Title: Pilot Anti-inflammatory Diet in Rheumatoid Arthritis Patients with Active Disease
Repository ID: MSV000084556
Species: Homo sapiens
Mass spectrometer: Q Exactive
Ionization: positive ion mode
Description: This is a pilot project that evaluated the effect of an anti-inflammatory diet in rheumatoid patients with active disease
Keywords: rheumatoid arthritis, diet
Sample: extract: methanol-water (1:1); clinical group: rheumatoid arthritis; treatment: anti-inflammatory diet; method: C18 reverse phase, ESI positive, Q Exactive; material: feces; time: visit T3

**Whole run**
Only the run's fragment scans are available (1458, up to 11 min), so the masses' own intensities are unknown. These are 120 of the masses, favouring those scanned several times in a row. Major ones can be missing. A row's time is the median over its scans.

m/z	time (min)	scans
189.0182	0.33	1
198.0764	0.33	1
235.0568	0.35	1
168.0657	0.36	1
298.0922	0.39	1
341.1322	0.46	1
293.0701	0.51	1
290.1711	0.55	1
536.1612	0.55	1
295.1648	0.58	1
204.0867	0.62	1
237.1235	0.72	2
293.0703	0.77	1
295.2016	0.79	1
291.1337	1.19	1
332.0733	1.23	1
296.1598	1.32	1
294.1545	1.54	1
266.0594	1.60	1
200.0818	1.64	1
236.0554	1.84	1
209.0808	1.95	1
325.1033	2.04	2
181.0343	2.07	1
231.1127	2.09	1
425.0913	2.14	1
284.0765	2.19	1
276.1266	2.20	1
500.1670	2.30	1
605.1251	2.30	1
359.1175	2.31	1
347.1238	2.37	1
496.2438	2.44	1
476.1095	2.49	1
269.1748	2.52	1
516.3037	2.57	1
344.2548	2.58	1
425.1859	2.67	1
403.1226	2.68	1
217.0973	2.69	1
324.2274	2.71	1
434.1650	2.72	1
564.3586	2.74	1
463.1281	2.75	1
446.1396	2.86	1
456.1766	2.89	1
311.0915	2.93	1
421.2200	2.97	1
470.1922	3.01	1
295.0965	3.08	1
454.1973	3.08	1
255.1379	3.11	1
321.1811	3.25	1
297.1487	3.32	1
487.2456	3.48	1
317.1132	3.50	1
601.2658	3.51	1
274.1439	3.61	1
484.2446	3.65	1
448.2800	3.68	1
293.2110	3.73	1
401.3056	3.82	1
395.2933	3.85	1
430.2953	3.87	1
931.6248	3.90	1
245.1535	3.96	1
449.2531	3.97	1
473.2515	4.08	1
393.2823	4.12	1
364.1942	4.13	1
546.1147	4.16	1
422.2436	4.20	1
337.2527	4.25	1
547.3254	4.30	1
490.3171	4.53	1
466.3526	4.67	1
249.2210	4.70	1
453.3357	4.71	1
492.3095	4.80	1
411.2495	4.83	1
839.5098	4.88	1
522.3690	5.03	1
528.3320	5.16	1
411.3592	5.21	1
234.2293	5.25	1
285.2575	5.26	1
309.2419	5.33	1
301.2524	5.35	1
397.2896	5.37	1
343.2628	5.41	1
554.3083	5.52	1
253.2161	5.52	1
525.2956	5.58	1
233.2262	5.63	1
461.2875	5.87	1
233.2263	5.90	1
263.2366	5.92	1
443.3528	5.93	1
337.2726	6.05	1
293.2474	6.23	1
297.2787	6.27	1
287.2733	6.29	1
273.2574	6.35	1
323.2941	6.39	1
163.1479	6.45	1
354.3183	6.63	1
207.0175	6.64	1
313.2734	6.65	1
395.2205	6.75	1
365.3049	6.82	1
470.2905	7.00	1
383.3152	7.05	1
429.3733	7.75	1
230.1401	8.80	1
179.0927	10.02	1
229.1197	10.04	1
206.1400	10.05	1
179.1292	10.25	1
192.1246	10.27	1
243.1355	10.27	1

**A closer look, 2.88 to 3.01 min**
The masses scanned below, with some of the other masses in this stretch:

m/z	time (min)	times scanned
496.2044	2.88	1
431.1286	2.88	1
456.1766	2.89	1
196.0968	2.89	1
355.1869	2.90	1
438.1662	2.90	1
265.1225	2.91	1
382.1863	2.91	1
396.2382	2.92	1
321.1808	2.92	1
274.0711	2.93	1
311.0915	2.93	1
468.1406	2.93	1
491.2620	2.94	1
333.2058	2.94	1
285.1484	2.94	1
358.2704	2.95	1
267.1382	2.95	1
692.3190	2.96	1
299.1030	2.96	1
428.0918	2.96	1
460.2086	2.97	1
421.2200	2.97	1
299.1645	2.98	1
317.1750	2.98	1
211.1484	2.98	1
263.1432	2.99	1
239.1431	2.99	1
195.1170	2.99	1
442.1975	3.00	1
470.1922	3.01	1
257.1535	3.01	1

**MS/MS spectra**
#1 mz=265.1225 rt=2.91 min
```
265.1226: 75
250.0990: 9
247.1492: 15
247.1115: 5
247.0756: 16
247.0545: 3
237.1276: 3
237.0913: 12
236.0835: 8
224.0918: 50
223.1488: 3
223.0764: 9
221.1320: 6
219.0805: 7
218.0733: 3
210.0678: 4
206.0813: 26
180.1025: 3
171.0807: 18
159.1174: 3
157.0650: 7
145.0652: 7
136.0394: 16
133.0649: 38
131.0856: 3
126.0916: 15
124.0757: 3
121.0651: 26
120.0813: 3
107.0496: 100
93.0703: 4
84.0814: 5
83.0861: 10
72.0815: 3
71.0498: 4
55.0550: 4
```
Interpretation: Composition C18H17O2+; not identified further.
Chance of each structure:
0.06 5,6,11,12-tetrahydrochrysene-2,8-diol, Oc1ccc2c(c1)CCC1=C2CCc2cc(O)ccc21 as [M+H]+
0.04 3'-methyl-2,2'-spirobi[1,3-dihydroindene]-1',5,5'-triol, CC1c2cc(O)ccc2C(O)C12Cc1ccc(O)cc1C2 as [M+H-H2O]+
0.90 not listed

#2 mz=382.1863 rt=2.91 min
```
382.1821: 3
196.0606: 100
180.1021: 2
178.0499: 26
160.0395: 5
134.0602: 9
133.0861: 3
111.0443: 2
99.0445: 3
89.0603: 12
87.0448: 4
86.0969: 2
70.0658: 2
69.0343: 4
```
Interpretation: Tentative composition C19H28NO7+.

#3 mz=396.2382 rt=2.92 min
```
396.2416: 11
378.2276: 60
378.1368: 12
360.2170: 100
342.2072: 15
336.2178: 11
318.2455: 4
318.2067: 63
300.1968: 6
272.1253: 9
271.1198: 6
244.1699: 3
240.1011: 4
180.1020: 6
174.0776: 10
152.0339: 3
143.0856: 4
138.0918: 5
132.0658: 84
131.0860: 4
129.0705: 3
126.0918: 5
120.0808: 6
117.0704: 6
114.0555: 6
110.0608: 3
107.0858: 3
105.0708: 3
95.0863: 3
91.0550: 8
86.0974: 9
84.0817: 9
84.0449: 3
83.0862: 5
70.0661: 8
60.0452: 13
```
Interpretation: Fragment formulas: 378.2276 C21H32NO5+, 360.2170 C21H30NO4+, 318.2067 C19H28NO3+, 132.0658 C5H10NO3+. Composition C21H34NO6+; not identified further.

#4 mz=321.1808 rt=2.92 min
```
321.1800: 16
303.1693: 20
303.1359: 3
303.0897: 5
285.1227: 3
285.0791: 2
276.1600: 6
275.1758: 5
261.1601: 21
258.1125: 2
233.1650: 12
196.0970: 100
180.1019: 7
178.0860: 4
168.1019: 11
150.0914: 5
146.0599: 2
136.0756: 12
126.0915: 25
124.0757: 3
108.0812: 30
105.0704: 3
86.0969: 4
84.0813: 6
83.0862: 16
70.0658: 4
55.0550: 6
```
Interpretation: Tentative composition C17H25N2O4+.

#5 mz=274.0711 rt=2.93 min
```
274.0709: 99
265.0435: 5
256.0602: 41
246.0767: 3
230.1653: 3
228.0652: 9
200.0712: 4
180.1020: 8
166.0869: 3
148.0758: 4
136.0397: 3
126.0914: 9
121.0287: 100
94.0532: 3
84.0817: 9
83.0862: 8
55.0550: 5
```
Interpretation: Likely formula C14H11NO5 ([M+H]+, ion C14H12NO5+). Likely class: Benzene and substituted derivatives.
Chance of each structure for C14H11NO5 [M+H]+:
0.21 2-hydroxy-5-[(4-hydroxybenzoyl)amino]benzoic acid, O=C(Nc1ccc(O)c(C(=O)O)c1)c1ccc(O)cc1
0.13 O=C(C=Cc1ccco1)Nc1ccc(O)c(C(=O)O)c1
0.11 2-hydroxy-5-[(3-hydroxybenzoyl)amino]benzoic acid, O=C(Nc1ccc(O)c(C(=O)O)c1)c1cccc(O)c1 (in silico)
0.55 not listed

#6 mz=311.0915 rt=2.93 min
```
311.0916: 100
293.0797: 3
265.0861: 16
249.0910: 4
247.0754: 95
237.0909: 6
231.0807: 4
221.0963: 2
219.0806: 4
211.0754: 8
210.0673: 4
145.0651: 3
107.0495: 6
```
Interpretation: Likely formula C18H14O5 ([M+H]+, ion C18H15O5+).

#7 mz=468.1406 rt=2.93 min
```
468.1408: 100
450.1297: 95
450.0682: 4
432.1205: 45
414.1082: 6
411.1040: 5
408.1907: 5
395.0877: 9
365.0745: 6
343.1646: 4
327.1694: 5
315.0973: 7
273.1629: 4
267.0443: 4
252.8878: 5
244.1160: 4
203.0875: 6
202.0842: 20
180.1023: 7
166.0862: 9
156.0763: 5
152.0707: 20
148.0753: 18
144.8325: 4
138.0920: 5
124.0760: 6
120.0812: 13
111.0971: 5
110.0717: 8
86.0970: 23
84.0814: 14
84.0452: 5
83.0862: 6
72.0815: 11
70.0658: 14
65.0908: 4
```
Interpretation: Losses from the precursor: H2O to 450.1297, 2 H2O to 432.1205. Low-mass fragments fit 152.0707 C8H10NO2+, 120.0812 C8H10N+, 86.0970 C5H12N+, 84.0814 C5H10N+, 70.0658 C4H8N+. Often a marker: 86.0970 (leucine or isoleucine immonium); isomers are possible. Tentative formulas, best first: C23H22N3O8+, score 0.66. If right, neutral C23H21N3O8, [M+H]+.

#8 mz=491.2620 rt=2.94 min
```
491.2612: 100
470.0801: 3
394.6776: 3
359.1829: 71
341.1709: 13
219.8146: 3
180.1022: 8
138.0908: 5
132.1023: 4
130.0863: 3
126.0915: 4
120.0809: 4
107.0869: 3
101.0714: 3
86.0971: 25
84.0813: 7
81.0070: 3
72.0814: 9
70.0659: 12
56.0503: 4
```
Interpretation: Low-mass fragments fit 126.0915 C7H12NO+, 86.0971 C5H12N+, 84.0813 C5H10N+, 72.0814 C4H10N+, 70.0659 C4H8N+. Often a marker: 86.0971 (leucine or isoleucine immonium), 70.0659 (proline immonium); isomers are possible.

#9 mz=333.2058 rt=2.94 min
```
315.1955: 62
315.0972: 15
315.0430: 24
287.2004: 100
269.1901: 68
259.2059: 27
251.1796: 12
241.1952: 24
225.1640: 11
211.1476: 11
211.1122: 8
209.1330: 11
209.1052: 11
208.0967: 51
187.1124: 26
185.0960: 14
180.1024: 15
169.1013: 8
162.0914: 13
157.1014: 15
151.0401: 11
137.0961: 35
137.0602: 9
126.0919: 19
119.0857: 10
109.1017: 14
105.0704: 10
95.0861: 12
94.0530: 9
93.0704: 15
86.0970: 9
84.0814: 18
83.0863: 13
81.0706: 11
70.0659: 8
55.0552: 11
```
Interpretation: Level 4: C20H29O4+.

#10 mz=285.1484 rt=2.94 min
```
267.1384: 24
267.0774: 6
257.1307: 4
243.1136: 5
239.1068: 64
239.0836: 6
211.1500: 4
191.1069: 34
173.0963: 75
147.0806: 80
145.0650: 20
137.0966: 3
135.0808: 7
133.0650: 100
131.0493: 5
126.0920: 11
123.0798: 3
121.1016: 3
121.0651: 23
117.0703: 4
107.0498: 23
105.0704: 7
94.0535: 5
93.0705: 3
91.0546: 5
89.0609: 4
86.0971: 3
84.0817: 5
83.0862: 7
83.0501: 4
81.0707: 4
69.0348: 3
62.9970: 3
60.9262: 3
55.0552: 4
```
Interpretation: Composition C18H21O3+; not identified further.

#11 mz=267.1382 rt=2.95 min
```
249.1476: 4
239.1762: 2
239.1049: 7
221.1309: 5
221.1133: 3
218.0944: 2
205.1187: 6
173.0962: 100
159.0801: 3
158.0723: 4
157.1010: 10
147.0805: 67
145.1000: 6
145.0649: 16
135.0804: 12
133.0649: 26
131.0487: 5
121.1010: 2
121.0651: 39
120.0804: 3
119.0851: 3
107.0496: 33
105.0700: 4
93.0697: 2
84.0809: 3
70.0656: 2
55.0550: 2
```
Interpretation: Composition C18H19O2+; not identified further.

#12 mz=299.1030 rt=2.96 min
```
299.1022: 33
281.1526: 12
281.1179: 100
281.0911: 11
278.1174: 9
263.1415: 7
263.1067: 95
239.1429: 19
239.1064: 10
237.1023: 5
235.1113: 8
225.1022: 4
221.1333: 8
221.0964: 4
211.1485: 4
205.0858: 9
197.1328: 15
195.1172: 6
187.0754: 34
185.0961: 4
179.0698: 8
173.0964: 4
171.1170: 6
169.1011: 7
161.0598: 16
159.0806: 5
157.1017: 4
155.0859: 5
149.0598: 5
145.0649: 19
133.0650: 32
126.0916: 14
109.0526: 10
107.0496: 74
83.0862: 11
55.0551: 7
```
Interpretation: Tentative composition C16H15N2O4+. A better scan would help confirm this.

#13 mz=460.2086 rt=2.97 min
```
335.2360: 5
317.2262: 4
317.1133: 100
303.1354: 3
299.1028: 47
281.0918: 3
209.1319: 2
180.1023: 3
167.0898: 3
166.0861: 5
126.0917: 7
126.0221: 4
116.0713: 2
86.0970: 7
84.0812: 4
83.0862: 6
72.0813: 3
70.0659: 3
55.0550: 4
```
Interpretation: Tentative composition C23H30N3O7+. This ion alone may not settle the call.

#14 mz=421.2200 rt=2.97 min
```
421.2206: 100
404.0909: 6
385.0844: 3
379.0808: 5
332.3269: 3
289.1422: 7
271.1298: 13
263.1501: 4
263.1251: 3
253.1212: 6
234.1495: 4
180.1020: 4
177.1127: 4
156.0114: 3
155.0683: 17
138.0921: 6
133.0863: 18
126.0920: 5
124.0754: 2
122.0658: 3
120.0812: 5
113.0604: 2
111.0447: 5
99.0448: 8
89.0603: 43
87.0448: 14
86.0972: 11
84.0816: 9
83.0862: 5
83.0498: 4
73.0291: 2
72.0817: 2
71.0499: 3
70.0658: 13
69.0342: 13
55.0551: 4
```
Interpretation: Low-mass fragments fit 133.0863 C6H13O3+, 89.0603 C4H9O2+, 87.0448 C4H7O2+, 70.0658 C4H8N+, 69.0342 C4H5O+. Often a marker: 133.0863 (polyethylene glycol unit), 89.0603 (polyethylene glycol unit), 70.0658 (proline immonium); isomers are possible.

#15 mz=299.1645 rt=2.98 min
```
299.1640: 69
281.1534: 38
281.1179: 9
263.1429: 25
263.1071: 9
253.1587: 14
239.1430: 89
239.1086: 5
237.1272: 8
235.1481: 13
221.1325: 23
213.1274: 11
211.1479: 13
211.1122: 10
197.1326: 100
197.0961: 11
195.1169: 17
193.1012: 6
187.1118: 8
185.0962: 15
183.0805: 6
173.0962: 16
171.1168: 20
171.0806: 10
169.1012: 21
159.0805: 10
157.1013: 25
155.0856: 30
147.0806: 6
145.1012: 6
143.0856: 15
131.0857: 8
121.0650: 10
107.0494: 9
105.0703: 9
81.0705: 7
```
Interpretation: Fragment formulas: 281.1534 C19H21O2+, 239.1430 C17H19O+, 197.1326 C15H17+. Composition C19H23O3+; not identified further.

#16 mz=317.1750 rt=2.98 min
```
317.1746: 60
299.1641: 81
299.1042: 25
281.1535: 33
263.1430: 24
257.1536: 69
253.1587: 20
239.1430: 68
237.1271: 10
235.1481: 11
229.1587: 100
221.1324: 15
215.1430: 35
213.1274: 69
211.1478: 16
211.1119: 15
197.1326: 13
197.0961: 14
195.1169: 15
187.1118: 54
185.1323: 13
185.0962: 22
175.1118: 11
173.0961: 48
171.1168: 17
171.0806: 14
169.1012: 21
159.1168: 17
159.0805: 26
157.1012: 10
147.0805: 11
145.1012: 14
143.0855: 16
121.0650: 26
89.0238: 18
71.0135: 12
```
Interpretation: Composition C19H25O4+; not identified further.

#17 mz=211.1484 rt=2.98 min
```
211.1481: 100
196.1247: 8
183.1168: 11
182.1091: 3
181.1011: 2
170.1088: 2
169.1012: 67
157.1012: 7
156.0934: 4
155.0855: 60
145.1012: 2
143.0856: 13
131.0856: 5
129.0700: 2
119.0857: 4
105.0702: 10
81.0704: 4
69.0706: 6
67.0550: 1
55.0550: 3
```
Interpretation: Assigned product ions: 169.1012 C13H13+, 155.0855 C12H11+. Composition C16H19+; not identified further.

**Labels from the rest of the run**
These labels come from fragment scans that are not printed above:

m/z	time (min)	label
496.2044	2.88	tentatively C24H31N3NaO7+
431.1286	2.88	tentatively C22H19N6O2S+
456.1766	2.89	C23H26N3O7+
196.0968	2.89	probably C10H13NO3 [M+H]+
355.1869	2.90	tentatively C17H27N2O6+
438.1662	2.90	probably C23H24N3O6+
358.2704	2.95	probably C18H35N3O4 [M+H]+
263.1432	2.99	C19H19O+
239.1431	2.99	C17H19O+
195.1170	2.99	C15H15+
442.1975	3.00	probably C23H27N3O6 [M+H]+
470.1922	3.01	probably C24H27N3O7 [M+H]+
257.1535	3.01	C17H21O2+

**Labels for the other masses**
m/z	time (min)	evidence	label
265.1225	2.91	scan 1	C18H17O2+
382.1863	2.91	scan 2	tentatively C19H28NO7+
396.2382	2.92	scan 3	C21H34NO6+
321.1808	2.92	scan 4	tentatively C17H25N2O4+
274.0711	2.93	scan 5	probably C14H11NO5 [M+H]+
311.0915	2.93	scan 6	probably C18H14O5 [M+H]+
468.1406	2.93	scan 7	unassigned
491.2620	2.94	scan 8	unassigned
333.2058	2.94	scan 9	C20H29O4+
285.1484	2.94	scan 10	C18H21O3+
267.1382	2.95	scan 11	C18H19O2+
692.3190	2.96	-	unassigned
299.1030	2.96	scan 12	tentatively C16H15N2O4+
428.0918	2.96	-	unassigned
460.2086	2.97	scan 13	tentatively C23H30N3O7+
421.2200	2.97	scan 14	unassigned
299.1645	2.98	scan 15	C19H23O3+
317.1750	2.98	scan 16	C19H25O4+
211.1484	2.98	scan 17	C16H19+